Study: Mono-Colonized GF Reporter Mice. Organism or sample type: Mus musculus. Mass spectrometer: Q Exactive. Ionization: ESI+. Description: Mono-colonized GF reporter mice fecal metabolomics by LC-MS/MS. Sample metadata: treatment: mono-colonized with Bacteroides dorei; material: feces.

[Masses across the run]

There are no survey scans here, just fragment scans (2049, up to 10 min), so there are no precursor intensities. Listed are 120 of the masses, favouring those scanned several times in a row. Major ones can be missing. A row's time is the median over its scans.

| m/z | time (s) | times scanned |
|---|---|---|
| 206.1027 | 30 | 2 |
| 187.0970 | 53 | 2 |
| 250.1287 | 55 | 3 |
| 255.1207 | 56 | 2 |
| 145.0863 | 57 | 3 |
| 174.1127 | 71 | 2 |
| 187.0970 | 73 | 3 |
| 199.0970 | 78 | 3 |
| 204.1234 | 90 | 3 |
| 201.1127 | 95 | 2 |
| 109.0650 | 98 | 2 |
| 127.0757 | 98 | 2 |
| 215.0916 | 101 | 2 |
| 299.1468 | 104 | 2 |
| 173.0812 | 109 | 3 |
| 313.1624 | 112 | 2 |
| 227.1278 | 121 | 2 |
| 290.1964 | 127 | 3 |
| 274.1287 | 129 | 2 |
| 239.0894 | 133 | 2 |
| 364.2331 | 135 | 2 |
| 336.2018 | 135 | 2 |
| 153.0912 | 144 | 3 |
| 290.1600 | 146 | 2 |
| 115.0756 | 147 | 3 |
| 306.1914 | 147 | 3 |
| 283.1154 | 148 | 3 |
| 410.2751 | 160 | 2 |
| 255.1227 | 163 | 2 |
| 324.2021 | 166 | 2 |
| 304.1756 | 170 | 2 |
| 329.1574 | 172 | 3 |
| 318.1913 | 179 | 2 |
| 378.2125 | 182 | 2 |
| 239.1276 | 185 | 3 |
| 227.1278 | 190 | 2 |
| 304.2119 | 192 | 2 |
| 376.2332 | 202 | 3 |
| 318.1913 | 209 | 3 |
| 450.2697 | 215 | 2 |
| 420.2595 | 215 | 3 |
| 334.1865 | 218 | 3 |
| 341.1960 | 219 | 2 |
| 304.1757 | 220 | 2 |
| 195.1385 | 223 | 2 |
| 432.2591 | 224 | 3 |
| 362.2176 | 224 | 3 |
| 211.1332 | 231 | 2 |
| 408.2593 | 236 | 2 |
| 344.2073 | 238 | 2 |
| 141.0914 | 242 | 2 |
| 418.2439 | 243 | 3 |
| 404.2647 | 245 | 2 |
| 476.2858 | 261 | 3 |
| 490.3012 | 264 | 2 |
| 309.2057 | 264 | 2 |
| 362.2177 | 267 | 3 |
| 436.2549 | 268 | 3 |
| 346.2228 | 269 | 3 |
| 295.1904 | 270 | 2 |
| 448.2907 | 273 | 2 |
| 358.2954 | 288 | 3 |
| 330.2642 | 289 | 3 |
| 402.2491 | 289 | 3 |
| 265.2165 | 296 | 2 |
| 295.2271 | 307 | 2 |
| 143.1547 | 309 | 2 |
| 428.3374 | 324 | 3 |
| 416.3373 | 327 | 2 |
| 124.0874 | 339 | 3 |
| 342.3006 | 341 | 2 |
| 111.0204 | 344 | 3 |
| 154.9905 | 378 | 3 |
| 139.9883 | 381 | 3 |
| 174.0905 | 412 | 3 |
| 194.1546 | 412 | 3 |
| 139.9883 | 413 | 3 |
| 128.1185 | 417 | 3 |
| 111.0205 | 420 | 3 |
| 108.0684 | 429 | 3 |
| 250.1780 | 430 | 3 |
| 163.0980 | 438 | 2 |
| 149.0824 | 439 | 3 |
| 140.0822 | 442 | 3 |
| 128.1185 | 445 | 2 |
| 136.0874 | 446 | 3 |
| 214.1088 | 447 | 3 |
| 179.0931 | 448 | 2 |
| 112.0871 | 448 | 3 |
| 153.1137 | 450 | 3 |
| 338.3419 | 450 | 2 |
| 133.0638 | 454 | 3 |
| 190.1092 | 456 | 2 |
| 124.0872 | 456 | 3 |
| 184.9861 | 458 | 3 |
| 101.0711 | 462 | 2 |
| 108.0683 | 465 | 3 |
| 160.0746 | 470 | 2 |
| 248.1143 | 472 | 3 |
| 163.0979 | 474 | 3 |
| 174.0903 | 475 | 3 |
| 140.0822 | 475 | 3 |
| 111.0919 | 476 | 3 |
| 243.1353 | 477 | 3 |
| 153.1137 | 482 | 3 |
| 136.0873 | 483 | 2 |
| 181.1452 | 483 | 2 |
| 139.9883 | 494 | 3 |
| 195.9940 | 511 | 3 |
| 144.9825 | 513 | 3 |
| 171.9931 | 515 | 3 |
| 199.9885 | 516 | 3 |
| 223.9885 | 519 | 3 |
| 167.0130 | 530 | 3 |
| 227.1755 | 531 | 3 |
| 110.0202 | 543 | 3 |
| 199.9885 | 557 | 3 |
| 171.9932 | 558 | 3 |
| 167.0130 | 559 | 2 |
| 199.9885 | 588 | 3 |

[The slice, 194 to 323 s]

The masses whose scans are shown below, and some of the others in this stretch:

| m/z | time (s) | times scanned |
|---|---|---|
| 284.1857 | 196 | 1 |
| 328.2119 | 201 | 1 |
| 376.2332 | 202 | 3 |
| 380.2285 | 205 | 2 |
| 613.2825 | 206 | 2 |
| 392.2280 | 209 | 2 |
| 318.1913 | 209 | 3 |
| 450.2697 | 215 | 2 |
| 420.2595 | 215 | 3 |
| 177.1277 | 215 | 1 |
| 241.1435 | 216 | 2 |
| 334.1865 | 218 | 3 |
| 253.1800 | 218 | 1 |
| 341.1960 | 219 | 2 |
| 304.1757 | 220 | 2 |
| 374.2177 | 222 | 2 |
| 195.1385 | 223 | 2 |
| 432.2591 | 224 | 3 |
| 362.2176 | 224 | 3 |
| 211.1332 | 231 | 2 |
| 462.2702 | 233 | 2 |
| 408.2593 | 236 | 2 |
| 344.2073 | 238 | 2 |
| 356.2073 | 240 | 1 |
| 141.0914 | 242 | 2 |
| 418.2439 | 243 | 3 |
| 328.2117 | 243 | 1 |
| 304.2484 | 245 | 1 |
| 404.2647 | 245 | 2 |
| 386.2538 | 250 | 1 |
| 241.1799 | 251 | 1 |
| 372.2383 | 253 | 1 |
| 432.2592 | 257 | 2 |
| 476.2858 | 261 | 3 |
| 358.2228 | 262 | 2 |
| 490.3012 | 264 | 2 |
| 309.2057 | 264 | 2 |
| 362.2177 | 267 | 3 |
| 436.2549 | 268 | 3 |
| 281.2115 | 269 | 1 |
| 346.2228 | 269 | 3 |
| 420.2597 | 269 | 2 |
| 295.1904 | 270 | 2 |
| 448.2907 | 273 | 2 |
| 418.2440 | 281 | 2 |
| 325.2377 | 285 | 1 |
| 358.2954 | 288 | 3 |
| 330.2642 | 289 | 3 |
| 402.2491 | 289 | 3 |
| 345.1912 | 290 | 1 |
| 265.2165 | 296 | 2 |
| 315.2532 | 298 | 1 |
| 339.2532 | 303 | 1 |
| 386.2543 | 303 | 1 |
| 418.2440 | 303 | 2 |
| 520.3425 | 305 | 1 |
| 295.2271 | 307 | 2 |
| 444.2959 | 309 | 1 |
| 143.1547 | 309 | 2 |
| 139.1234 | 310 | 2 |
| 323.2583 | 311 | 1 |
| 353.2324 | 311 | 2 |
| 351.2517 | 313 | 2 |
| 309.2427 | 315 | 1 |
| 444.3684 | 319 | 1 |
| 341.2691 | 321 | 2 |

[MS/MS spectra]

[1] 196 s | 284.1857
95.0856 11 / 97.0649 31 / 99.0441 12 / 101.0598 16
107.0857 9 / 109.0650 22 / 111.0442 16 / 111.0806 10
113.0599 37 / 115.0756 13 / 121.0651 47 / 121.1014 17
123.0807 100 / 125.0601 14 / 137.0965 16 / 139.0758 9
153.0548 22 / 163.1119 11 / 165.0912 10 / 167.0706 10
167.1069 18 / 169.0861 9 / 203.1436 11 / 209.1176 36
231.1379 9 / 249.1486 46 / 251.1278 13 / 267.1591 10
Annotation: Ion formula C15H26NO4+; adduct and structure open.
Annotated peaks:
- 95.0856: C7H11+
- 97.0649: C6H9O+
- 99.0441: C5H7O2+
- 101.0598: C5H9O2+
- 107.0857: C8H11+
- 109.0650: C7H9O+
- 111.0442: C6H7O2+
- 111.0806: C7H11O+
- 113.0599: C6H9O2+
- 115.0756: C6H11O2+
- 121.0651: C8H9O+
- 125.0601: C7H9O2+
- 139.0758: C8H11O2+
- 153.0548: C8H9O3+
- 163.1119: C11H15O+
- 165.0912: C10H13O2+
- 167.0706: C9H11O3+
- 167.1069: C10H15O2+
- 169.0861: C9H13O3+
- 203.1436: C14H19O+
- 209.1176: C12H17O3+ (C3H9NO lost)
- 231.1379: C15H19O2+ (2 H2O + NH3 lost)
- 249.1486: C15H21O3+ (H2O + NH3 lost)
- 267.1591: C15H23O4+ (NH3 lost)

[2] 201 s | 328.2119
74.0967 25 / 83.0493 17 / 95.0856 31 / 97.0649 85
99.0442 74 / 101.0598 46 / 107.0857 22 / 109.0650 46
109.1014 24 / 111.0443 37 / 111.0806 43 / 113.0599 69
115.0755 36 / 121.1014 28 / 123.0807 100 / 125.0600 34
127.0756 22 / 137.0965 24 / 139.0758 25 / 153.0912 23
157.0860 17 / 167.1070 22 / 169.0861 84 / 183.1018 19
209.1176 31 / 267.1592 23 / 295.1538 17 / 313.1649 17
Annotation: Ion formula C17H30NO5+; adduct and structure open.
Annotated peaks:
- 83.0493: C5H7O+
- 95.0856: C7H11+
- 97.0649: C6H9O+
- 99.0442: C5H7O2+
- 101.0598: C5H9O2+
- 107.0857: C8H11+
- 109.0650: C7H9O+
- 109.1014: C8H13+
- 111.0443: C6H7O2+
- 111.0806: C7H11O+
- 113.0599: C6H9O2+
- 115.0755: C6H11O2+
- 125.0600: C7H9O2+
- 127.0756: C7H11O2+
- 139.0758: C8H11O2+
- 153.0912: C9H13O2+
- 157.0860: C8H13O3+
- 167.1070: C10H15O2+
- 169.0861: C9H13O3+
- 183.1018: C10H15O3+
- 209.1176: C12H17O3+
- 267.1592: C15H23O4+ (C2H7NO lost)

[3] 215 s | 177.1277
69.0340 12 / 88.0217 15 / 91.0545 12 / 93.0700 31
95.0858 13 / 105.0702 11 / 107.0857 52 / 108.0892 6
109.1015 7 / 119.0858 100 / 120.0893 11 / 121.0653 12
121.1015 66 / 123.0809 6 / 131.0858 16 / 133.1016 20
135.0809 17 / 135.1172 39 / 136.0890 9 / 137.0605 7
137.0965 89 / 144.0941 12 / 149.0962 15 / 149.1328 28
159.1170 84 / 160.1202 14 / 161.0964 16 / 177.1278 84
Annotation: Ion formula C12H17O+; adduct and structure open.
Annotated peaks:
- 69.0340: C4H5O+
- 91.0545: C7H7+ (C5H10O lost)
- 93.0700: C7H9+ (C5H8O lost)
- 95.0858: C7H11+ (C5H6O lost)
- 105.0702: C8H9+ (C4H8O lost)
- 107.0857: C8H11+ (C4H6O lost)
- 109.1015: C8H13+ (C4H4O lost)
- 119.0858: C9H11+ (C3H6O lost)
- 121.0653: C8H9O+ (C4H8 lost)
- 131.0858: C10H11+ (C2H6O lost)
- 133.1016: C10H13+ (C2H4O lost)
- 135.0809: C9H11O+ (C3H6 lost)
- 135.1172: C10H15+ (C2H2O lost)
- 144.0941: C11H12+•
- 149.0962: C10H13O+ (C2H4 lost)
- 149.1328: C11H17+ (CO lost)
- 159.1170: C12H15+ (H2O lost)
- 161.0964: C11H13O+ (CH4 lost)
- 177.1278: precursor

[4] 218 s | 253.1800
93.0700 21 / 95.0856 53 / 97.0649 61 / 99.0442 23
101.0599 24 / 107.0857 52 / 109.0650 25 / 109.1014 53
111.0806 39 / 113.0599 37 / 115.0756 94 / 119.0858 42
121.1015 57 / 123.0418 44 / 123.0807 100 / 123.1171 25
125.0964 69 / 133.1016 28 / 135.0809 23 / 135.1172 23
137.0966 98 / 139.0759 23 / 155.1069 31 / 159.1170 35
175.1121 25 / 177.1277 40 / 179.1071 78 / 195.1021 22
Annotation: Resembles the [M+H]+ spectrum of Nootkatone (C=C(C)C1CCC2=CC(=O)CC(C)C2(C)C1, m/z 219.1743); the precursor differs by +H2O2. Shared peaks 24, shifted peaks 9. Formula C15H24O3, [M+H]+. The formula is firmer than the structure.
Annotated peaks:
- 93.0700: C7H9+
- 95.0856: C7H11+
- 97.0649: C6H9O+
- 101.0599: C5H9O2+
- 107.0857: C8H11+
- 109.0650: C7H9O+
- 109.1014: C8H13+
- 111.0806: C7H11O+
- 113.0599: C6H9O2+
- 115.0756: C6H11O2+
- 119.0858: C9H11+
- 123.1171: C9H15+
- 125.0964: C8H13O+
- 133.1016: C10H13+
- 135.0809: C9H11O+
- 135.1172: C10H15+
- 139.0759: C8H11O2+
- 155.1069: C9H15O2+ (C6H10O lost)
- 159.1170: C12H15+
- 177.1277: C12H17O+ (C3H8O2 lost)
- 179.1071: C11H15O2+ (C4H10O lost)

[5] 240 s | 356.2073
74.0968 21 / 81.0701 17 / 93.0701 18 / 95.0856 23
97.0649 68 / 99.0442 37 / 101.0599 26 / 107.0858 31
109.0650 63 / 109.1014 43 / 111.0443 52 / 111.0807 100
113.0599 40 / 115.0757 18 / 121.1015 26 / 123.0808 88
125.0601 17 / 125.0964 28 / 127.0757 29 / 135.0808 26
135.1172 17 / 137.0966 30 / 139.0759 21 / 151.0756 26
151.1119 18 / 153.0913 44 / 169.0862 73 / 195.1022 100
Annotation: Ion formula C18H30NO6+; adduct and structure open.
Annotated peaks:
- 81.0701: C6H9+
- 93.0701: C7H9+
- 95.0856: C7H11+
- 97.0649: C6H9O+
- 99.0442: C5H7O2+
- 101.0599: C5H9O2+
- 107.0858: C8H11+
- 109.0650: C7H9O+
- 109.1014: C8H13+
- 111.0443: C6H7O2+
- 111.0807: C7H11O+
- 113.0599: C6H9O2+
- 115.0757: C6H11O2+
- 125.0601: C7H9O2+
- 125.0964: C8H13O+
- 127.0757: C7H11O2+
- 135.0808: C9H11O+
- 135.1172: C10H15+
- 139.0759: C8H11O2+
- 151.0756: C9H11O2+
- 151.1119: C10H15O+
- 153.0913: C9H13O2+
- 169.0862: C9H13O3+
- 195.1022: C11H15O3+

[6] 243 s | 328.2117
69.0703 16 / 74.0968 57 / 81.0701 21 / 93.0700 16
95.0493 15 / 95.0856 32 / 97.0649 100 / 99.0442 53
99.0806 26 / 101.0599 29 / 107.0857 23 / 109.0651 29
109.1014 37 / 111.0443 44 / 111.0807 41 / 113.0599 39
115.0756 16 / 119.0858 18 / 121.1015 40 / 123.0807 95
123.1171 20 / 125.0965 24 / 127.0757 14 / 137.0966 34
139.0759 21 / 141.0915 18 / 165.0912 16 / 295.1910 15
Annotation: Ion formula C17H30NO5+; adduct and structure open. Another ion of the same compound would help confirm this.
Annotated peaks:
- 69.0703: C5H9+
- 74.0968: C4H12N+
- 81.0701: C6H9+
- 93.0700: C7H9+
- 95.0493: C6H7O+
- 95.0856: C7H11+
- 97.0649: C6H9O+
- 99.0442: C5H7O2+
- 99.0806: C6H11O+
- 101.0599: C5H9O2+
- 107.0857: C8H11+
- 109.0651: C7H9O+
- 109.1014: C8H13+
- 111.0443: C6H7O2+
- 111.0807: C7H11O+
- 113.0599: C6H9O2+
- 115.0756: C6H11O2+
- 119.0858: C9H11+
- 123.1171: C9H15+
- 125.0965: C8H13O+
- 127.0757: C7H11O2+
- 139.0759: C8H11O2+
- 141.0915: C8H13O2+
- 165.0912: C10H13O2+

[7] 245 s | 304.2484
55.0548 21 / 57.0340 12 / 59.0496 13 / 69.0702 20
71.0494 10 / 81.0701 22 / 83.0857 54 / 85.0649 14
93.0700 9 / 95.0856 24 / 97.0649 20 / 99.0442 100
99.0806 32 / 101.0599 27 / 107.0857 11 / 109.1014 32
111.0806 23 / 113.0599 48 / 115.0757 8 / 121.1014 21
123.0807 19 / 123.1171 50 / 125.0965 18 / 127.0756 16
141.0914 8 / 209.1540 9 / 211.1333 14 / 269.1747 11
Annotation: Ion formula C16H34NO4+; adduct and structure open. Another ion of the same compound would help confirm this.
Annotated peaks:
- 55.0548: C4H7+
- 57.0340: C3H5O+
- 59.0496: C3H7O+
- 69.0702: C5H9+
- 71.0494: C4H7O+
- 81.0701: C6H9+
- 83.0857: C6H11+
- 85.0649: C5H9O+
- 93.0700: C7H9+
- 95.0856: C7H11+
- 97.0649: C6H9O+
- 99.0442: C5H7O2+
- 99.0806: C6H11O+
- 101.0599: C5H9O2+
- 107.0857: C8H11+
- 109.1014: C8H13+
- 111.0806: C7H11O+
- 113.0599: C6H9O2+
- 115.0757: C6H11O2+
- 123.1171: C9H15+
- 125.0965: C8H13O+
- 127.0756: C7H11O2+
- 141.0914: C8H13O2+
- 209.1540: C13H21O2+

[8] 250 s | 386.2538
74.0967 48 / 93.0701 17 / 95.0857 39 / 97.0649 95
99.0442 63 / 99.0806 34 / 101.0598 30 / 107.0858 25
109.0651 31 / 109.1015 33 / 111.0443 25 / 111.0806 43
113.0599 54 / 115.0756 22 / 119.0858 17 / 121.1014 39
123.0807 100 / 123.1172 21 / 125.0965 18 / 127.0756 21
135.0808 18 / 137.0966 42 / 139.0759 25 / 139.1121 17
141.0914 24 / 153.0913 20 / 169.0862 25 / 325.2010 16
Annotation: Best ion formula, uncertain: C20H36NO6+.
Annotated peaks:
- 93.0701: C7H9+
- 95.0857: C7H11+
- 97.0649: C6H9O+
- 99.0442: C5H7O2+
- 99.0806: C6H11O+
- 101.0598: C5H9O2+
- 107.0858: C8H11+
- 109.0651: C7H9O+
- 109.1015: C8H13+
- 111.0443: C6H7O2+
- 111.0806: C7H11O+
- 113.0599: C6H9O2+
- 115.0756: C6H11O2+
- 119.0858: C9H11+
- 123.1172: C9H15+
- 125.0965: C8H13O+
- 127.0756: C7H11O2+
- 135.0808: C9H11O+
- 139.0759: C8H11O2+
- 139.1121: C9H15O+
- 141.0914: C8H13O2+
- 153.0913: C9H13O2+
- 169.0862: C9H13O3+
- 325.2010: C18H29O5+ (C2H7NO lost)

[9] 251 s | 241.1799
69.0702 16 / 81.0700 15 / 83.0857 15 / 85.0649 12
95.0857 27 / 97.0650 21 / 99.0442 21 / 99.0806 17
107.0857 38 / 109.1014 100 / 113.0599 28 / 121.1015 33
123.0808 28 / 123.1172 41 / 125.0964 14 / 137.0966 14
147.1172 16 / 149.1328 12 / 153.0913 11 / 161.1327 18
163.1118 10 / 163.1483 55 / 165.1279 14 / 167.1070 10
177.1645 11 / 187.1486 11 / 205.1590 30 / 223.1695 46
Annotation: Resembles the [M+H]+ spectrum of 7-methylidene-10-oxo-4-propan-2-ylundec-5-enoic acid (C=C(C=CC(CCC(=O)O)C(C)C)CCC(C)=O, m/z 253.1798); the precursor differs by -C. (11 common, 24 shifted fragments) That gives C14H24O3 ([M+H]+). The formula is firmer than the structure.
Annotated peaks:
- 69.0702: C5H9+
- 81.0700: C6H9+
- 83.0857: C6H11+
- 85.0649: C5H9O+
- 95.0857: C7H11+
- 97.0650: C6H9O+
- 99.0442: C5H7O2+
- 99.0806: C6H11O+
- 107.0857: C8H11+
- 109.1014: C8H13+
- 123.1172: C9H15+
- 125.0964: C8H13O+
- 147.1172: C11H15+
- 149.1328: C11H17+ (C3H8O3 lost)
- 153.0913: C9H13O2+ (C5H12O lost)
- 161.1327: C12H17+
- 163.1118: C11H15O+
- 163.1483: C12H19+ (C2H6O3 lost)
- 165.1279: C11H17O+ (C3H8O2 lost)
- 167.1070: C10H15O2+ (C4H10O lost)
- 177.1645: C13H21+ (CH2O2 + H2O lost)
- 187.1486: C14H19+ (3 H2O lost)
- 205.1590: C14H21O+ (2 H2O lost)
- 223.1695: C14H23O2+ (H2O lost)

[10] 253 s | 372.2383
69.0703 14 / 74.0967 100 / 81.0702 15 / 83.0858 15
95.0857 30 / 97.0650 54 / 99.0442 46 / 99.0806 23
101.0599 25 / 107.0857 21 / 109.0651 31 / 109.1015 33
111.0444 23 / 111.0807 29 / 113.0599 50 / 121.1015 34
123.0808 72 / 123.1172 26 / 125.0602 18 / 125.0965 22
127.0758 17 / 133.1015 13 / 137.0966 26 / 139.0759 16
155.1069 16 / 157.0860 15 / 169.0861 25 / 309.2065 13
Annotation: Ion formula C19H34NO6+; adduct and structure open.
Annotated peaks:
- 69.0703: C5H9+
- 81.0702: C6H9+
- 83.0858: C6H11+
- 95.0857: C7H11+
- 97.0650: C6H9O+
- 99.0442: C5H7O2+
- 99.0806: C6H11O+
- 101.0599: C5H9O2+
- 107.0857: C8H11+
- 109.0651: C7H9O+
- 109.1015: C8H13+
- 111.0444: C6H7O2+
- 111.0807: C7H11O+
- 113.0599: C6H9O2+
- 123.1172: C9H15+
- 125.0602: C7H9O2+
- 125.0965: C8H13O+
- 127.0758: C7H11O2+
- 133.1015: C10H13+
- 139.0759: C8H11O2+
- 155.1069: C9H15O2+
- 157.0860: C8H13O3+
- 169.0861: C9H13O3+
- 309.2065: C18H29O4+ (CH5NO2 lost)

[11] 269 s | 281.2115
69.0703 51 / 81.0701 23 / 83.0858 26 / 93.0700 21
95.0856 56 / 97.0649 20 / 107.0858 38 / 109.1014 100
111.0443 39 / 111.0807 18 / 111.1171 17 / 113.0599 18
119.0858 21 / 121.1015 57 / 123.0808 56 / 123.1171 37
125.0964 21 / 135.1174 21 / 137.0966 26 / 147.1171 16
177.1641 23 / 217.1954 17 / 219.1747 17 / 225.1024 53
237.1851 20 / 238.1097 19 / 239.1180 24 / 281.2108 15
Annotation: Ion formula C17H29O3+; adduct and structure open.
Annotated peaks:
- 69.0703: C5H9+
- 81.0701: C6H9+
- 83.0858: C6H11+
- 93.0700: C7H9+
- 95.0856: C7H11+
- 97.0649: C6H9O+
- 107.0858: C8H11+
- 109.1014: C8H13+
- 111.0443: C6H7O2+
- 111.0807: C7H11O+
- 111.1171: C8H15+
- 113.0599: C6H9O2+
- 119.0858: C9H11+
- 123.1171: C9H15+
- 125.0964: C8H13O+
- 135.1174: C10H15+
- 147.1171: C11H15+
- 177.1641: C13H21+
- 217.1954: C16H25+ (CH2O2 + H2O lost)
- 219.1747: C15H23O+ (C2H6O2 lost)
- 237.1851: C15H25O2+ (C2H4O lost)
- 281.2108: precursor

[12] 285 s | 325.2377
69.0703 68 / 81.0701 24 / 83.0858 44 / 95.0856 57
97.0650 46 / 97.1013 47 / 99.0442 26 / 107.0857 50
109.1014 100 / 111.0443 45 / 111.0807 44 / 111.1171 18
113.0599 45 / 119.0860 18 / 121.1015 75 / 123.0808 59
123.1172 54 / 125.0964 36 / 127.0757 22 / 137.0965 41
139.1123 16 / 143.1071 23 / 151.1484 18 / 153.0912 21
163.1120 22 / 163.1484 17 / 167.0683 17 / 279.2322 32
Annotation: Level 3: related to FA 18:3;O, with +CH2O (+30.0106 Da). 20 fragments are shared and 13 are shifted. Ion C19H33O4+, neutral C19H32O4. The scaffold is a hypothesis.
Annotated peaks:
- 69.0703: C5H9+
- 81.0701: C6H9+
- 83.0858: C6H11+
- 95.0856: C7H11+
- 97.0650: C6H9O+
- 97.1013: C7H13+
- 107.0857: C8H11+
- 109.1014: C8H13+
- 111.0443: C6H7O2+
- 111.0807: C7H11O+
- 113.0599: C6H9O2+
- 119.0860: C9H11+
- 123.1172: C9H15+
- 125.0964: C8H13O+
- 127.0757: C7H11O2+
- 139.1123: C9H15O+
- 143.1071: C8H15O2+
- 153.0912: C9H13O2+
- 163.1120: C11H15O+

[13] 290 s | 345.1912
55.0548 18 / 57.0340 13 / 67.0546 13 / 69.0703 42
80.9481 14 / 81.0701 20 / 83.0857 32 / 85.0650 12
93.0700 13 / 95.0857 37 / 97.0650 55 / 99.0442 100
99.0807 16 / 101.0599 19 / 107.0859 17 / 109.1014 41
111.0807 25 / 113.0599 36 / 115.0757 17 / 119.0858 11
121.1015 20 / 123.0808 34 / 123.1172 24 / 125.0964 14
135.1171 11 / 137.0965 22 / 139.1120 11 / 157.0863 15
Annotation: Best ion formula, uncertain: C17H29O7+.
Annotated peaks:
- 55.0548: C4H7+
- 57.0340: C3H5O+
- 67.0546: C5H7+
- 69.0703: C5H9+
- 81.0701: C6H9+
- 83.0857: C6H11+
- 85.0650: C5H9O+
- 93.0700: C7H9+
- 95.0857: C7H11+
- 97.0650: C6H9O+
- 99.0442: C5H7O2+
- 99.0807: C6H11O+
- 101.0599: C5H9O2+
- 107.0859: C8H11+
- 109.1014: C8H13+
- 111.0807: C7H11O+
- 113.0599: C6H9O2+
- 115.0757: C6H11O2+
- 119.0858: C9H11+
- 123.1172: C9H15+
- 125.0964: C8H13O+
- 135.1171: C10H15+
- 139.1120: C9H15O+
- 157.0863: C8H13O3+

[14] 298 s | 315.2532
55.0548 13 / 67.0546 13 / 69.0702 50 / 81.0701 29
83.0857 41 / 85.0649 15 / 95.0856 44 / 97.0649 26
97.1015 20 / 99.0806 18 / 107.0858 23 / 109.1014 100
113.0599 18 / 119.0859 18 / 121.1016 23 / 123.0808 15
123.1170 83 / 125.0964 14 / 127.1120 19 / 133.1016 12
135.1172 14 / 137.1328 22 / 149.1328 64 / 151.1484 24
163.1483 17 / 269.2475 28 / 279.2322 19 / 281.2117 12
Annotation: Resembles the [M+H]+ spectrum of FA 18:2;O (m/z 297.2424); the precursor differs by +H2O. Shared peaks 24, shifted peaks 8. Ion formula C18H35O4+. The formula is firmer than the structure.
Annotated peaks:
- 55.0548: C4H7+
- 67.0546: C5H7+
- 69.0702: C5H9+
- 81.0701: C6H9+
- 83.0857: C6H11+
- 85.0649: C5H9O+
- 95.0856: C7H11+
- 97.0649: C6H9O+
- 97.1015: C7H13+
- 99.0806: C6H11O+
- 107.0858: C8H11+
- 109.1014: C8H13+
- 119.0859: C9H11+
- 123.1170: C9H15+
- 125.0964: C8H13O+
- 127.1120: C8H15O+
- 133.1016: C10H13+
- 135.1172: C10H15+
- 137.1328: C10H17+
- 149.1328: C11H17+
- 163.1483: C12H19+
- 279.2322: C18H31O2+ (2 H2O lost)

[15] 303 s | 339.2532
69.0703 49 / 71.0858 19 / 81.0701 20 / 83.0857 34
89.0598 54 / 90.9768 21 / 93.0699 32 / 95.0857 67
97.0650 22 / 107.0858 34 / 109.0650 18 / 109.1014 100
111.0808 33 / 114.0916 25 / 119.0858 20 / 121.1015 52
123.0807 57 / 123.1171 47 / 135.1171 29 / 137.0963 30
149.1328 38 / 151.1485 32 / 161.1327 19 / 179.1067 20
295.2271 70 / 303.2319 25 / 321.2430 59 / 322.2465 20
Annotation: Ion formula C20H35O4+; adduct and structure open.
Annotated peaks:
- 69.0703: C5H9+
- 71.0858: C5H11+
- 81.0701: C6H9+
- 83.0857: C6H11+
- 93.0699: C7H9+
- 95.0857: C7H11+
- 97.0650: C6H9O+
- 107.0858: C8H11+
- 109.0650: C7H9O+
- 109.1014: C8H13+
- 111.0808: C7H11O+
- 119.0858: C9H11+
- 123.1171: C9H15+
- 135.1171: C10H15+
- 149.1328: C11H17+
- 151.1485: C11H19+
- 161.1327: C12H17+
- 179.1067: C11H15O2+
- 295.2271: C18H31O3+ (C2H4O lost)
- 303.2319: C20H31O2+ (2 H2O lost)
- 321.2430: C20H33O3+ (H2O lost)

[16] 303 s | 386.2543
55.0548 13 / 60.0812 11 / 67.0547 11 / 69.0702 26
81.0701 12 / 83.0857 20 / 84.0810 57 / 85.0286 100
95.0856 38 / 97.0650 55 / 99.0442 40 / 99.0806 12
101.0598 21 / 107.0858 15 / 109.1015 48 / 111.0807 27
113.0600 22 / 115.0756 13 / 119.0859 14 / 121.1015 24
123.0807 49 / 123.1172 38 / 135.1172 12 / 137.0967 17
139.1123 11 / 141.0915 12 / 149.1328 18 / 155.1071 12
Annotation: [M+H]+ of CAR 13:2;O2, C20H35NO6 (rule-based lipid annotation). The places of the oxygens and of any double bond are not determined.
Annotated peaks:
- 55.0548: C4H7+
- 60.0812: C3H10N+
- 67.0547: C5H7+
- 69.0702: C5H9+
- 81.0701: C6H9+
- 83.0857: C6H11+
- 84.0810: C5H10N+
- 85.0286: C4H5O2+
- 95.0856: C7H11+
- 97.0650: C6H9O+
- 99.0442: C5H7O2+
- 99.0806: C6H11O+
- 101.0598: C5H9O2+
- 107.0858: C8H11+
- 109.1015: C8H13+
- 111.0807: C7H11O+
- 113.0600: C6H9O2+
- 115.0756: C6H11O2+
- 119.0859: C9H11+
- 123.1172: C9H15+
- 135.1172: C10H15+
- 139.1123: C9H15O+
- 141.0915: C8H13O2+
- 149.1328: C11H17+
- 155.1071: C9H15O2+

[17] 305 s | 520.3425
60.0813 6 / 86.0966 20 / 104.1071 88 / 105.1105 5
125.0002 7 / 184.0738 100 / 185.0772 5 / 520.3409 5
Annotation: Ion formula C26H51NO7P+; adduct and structure open.
Annotated peaks:
- 60.0813: C3H10N+
- 86.0966: C5H12N+
- 104.1071: C5H14NO+
- 125.0002: C2H6O4P+
- 184.0738: C5H15NO4P+
- 520.3409: precursor

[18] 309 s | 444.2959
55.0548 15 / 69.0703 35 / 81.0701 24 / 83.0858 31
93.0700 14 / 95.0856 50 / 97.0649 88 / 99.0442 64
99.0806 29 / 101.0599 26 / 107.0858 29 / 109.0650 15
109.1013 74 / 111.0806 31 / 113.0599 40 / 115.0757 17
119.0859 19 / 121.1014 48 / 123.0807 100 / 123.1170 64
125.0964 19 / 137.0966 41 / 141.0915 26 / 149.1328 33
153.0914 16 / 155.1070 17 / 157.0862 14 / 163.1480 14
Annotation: Best ion formula, uncertain: C23H42NO7+.
Annotated peaks:
- 55.0548: C4H7+
- 69.0703: C5H9+
- 81.0701: C6H9+
- 83.0858: C6H11+
- 93.0700: C7H9+
- 95.0856: C7H11+
- 97.0649: C6H9O+
- 99.0442: C5H7O2+
- 99.0806: C6H11O+
- 101.0599: C5H9O2+
- 107.0858: C8H11+
- 109.0650: C7H9O+
- 109.1013: C8H13+
- 111.0806: C7H11O+
- 113.0599: C6H9O2+
- 115.0757: C6H11O2+
- 119.0859: C9H11+
- 123.1170: C9H15+
- 125.0964: C8H13O+
- 141.0915: C8H13O2+
- 149.1328: C11H17+
- 153.0914: C9H13O2+
- 155.1070: C9H15O2+
- 157.0862: C8H13O3+
- 163.1480: C12H19+

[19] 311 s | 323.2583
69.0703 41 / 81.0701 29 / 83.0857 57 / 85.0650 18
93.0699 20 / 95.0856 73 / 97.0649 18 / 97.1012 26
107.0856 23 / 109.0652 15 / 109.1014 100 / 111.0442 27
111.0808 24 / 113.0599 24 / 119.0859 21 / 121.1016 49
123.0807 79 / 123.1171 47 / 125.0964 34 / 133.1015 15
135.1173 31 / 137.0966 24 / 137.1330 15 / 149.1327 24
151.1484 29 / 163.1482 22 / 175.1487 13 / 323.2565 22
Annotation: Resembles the [M+H]+ spectrum of 5-(1,2,4a,5-tetramethyl-7-oxo-3,4,8,8a-tetrahydro-2H-naphthalen-1-yl)-3-methylpentanoic acid (CC1=CC(=O)CC2C1(C)CCC(C)C2(C)CCC(C)CC(=O)O, m/z 321.2424); the precursor differs by +H2. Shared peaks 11, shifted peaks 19. That gives C20H34O3 ([M+H]+). The link is tentative.
Annotated peaks:
- 69.0703: C5H9+
- 81.0701: C6H9+
- 83.0857: C6H11+
- 85.0650: C5H9O+
- 93.0699: C7H9+
- 95.0856: C7H11+
- 97.0649: C6H9O+
- 97.1012: C7H13+
- 107.0856: C8H11+
- 109.0652: C7H9O+
- 109.1014: C8H13+
- 111.0808: C7H11O+
- 119.0859: C9H11+
- 123.1171: C9H15+
- 125.0964: C8H13O+
- 133.1015: C10H13+
- 135.1173: C10H15+
- 137.1330: C10H17+
- 149.1327: C11H17+
- 151.1484: C11H19+
- 163.1482: C12H19+
- 175.1487: C13H19+
- 323.2565: precursor

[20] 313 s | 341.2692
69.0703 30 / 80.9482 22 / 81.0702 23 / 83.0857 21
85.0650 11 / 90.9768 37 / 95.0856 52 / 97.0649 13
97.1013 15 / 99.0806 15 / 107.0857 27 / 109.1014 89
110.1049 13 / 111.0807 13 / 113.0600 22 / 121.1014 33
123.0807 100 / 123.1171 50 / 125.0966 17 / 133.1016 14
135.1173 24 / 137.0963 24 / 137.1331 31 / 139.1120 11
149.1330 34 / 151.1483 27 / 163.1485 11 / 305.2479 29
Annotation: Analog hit: FA 18:2;O | [M+H]+ | delta +44.0262 | +C2H4O. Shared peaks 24, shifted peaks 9. That gives C20H36O4 ([M+H]+). Treat the relationship as a lead only.
Annotated peaks:
- 69.0703: C5H9+
- 81.0702: C6H9+
- 83.0857: C6H11+
- 85.0650: C5H9O+
- 95.0856: C7H11+
- 97.0649: C6H9O+
- 97.1013: C7H13+
- 99.0806: C6H11O+
- 107.0857: C8H11+
- 109.1014: C8H13+
- 111.0807: C7H11O+
- 113.0600: C6H9O2+
- 123.1171: C9H15+
- 125.0966: C8H13O+
- 133.1016: C10H13+
- 135.1173: C10H15+
- 137.1331: C10H17+
- 139.1120: C9H15O+
- 149.1330: C11H17+
- 163.1485: C12H19+
- 305.2479: C20H33O2+ (2 H2O lost)

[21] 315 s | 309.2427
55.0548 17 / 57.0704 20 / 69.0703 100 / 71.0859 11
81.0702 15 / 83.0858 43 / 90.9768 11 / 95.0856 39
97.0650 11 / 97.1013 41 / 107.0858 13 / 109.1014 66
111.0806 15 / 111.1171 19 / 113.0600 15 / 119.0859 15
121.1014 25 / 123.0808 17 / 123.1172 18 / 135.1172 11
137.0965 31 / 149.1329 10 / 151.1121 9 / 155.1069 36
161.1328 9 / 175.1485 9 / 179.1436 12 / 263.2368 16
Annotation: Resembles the [M+H-H2O]+ spectrum of FA 21:1;O2 (m/z 339.2894); the precursor differs by -C2H6. 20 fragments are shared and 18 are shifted. Ion formula C19H33O3+. Treat the relationship as a lead only.
Annotated peaks:
- 55.0548: C4H7+
- 57.0704: C4H9+
- 69.0703: C5H9+
- 71.0859: C5H11+
- 81.0702: C6H9+
- 83.0858: C6H11+
- 95.0856: C7H11+
- 97.0650: C6H9O+
- 97.1013: C7H13+
- 107.0858: C8H11+
- 109.1014: C8H13+
- 111.0806: C7H11O+
- 111.1171: C8H15+
- 113.0600: C6H9O2+
- 119.0859: C9H11+
- 123.1172: C9H15+
- 135.1172: C10H15+
- 149.1329: C11H17+
- 151.1121: C10H15O+
- 155.1069: C9H15O2+
- 161.1328: C12H17+
- 175.1485: C13H19+
- 179.1436: C12H19O+
- 263.2368: C18H31O+ (CH2O2 lost)

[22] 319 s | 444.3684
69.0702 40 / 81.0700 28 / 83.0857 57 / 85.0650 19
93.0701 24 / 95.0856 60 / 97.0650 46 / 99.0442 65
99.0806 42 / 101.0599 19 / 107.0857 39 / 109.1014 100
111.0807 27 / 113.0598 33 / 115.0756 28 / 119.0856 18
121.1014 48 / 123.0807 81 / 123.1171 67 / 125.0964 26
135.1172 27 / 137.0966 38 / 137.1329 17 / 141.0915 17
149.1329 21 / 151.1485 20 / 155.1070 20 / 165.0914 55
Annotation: Ion formula C25H50NO5+; adduct and structure open.
Annotated peaks:
- 69.0702: C5H9+
- 81.0700: C6H9+
- 83.0857: C6H11+
- 85.0650: C5H9O+
- 93.0701: C7H9+
- 95.0856: C7H11+
- 97.0650: C6H9O+
- 99.0442: C5H7O2+
- 99.0806: C6H11O+
- 101.0599: C5H9O2+
- 107.0857: C8H11+
- 109.1014: C8H13+
- 111.0807: C7H11O+
- 113.0598: C6H9O2+
- 115.0756: C6H11O2+
- 119.0856: C9H11+
- 123.1171: C9H15+
- 125.0964: C8H13O+
- 135.1172: C10H15+
- 137.1329: C10H17+
- 141.0915: C8H13O2+
- 149.1329: C11H17+
- 151.1485: C11H19+
- 155.1070: C9H15O2+
- 165.0914: C10H13O2+

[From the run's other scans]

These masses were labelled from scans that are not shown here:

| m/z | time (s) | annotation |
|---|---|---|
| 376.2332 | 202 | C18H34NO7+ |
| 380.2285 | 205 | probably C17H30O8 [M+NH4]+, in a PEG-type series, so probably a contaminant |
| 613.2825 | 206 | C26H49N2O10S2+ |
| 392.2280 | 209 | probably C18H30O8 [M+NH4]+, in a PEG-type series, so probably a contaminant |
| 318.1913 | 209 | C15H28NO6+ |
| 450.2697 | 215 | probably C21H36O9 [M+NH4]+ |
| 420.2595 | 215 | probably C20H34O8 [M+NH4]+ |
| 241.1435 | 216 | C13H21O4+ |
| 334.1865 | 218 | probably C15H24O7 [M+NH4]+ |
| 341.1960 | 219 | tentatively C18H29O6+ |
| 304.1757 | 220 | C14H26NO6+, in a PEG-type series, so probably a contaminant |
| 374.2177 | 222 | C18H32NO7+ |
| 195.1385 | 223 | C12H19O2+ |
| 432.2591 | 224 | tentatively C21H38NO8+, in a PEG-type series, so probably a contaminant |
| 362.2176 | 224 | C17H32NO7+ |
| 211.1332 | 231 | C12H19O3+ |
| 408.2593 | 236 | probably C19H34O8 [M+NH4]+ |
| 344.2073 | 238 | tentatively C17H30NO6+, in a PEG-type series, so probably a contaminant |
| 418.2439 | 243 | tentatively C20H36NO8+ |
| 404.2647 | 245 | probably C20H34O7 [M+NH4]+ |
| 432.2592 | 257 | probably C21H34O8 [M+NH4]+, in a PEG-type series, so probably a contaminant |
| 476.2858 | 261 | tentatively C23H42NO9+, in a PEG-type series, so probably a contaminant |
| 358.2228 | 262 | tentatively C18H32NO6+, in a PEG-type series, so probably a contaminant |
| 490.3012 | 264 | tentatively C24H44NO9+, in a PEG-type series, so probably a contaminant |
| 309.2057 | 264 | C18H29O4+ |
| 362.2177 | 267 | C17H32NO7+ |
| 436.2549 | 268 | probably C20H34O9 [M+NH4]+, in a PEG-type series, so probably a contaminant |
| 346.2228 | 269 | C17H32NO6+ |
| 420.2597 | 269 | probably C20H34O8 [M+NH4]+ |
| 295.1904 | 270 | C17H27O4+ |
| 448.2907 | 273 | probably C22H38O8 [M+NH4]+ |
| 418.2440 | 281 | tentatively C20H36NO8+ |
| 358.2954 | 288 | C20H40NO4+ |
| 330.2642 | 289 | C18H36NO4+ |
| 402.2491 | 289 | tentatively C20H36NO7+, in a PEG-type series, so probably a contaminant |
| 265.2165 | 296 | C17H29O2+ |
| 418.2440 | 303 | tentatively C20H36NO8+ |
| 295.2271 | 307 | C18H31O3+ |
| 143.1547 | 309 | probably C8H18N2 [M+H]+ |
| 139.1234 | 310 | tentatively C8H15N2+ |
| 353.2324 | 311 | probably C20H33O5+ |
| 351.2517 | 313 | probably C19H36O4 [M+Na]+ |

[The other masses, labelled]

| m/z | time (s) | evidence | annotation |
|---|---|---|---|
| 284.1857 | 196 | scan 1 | C15H26NO4+ |
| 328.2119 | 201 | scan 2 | C17H30NO5+ |
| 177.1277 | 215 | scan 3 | C12H17O+ |
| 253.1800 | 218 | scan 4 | probably C15H24O3 [M+H]+ |
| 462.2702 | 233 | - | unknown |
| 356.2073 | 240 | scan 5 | C18H30NO6+ |
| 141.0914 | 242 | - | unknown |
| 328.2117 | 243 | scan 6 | probably C17H30NO5+ |
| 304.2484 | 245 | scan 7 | probably C16H34NO4+ |
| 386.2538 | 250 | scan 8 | tentatively C20H36NO6+ |
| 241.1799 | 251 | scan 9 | probably C14H24O3 [M+H]+ |
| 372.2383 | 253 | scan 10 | C19H34NO6+ |
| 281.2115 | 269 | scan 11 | C17H29O3+ |
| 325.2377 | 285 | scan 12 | C19H33O4+ |
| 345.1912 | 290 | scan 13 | tentatively C17H29O7+ |
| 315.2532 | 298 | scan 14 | C18H35O4+ |
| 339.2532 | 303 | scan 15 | C20H35O4+ |
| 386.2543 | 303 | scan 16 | CAR 13:2;O2, C20H35NO6 [M+H]+ |
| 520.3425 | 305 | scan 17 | C26H51NO7P+ |
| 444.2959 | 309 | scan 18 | tentatively C23H42NO7+ |
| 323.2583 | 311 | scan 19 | probably C20H34O3 [M+H]+ |
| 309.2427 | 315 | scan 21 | C19H33O3+ |
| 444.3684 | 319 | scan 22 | C25H50NO5+ |
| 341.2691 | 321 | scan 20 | probably C20H36O4 [M+H]+ |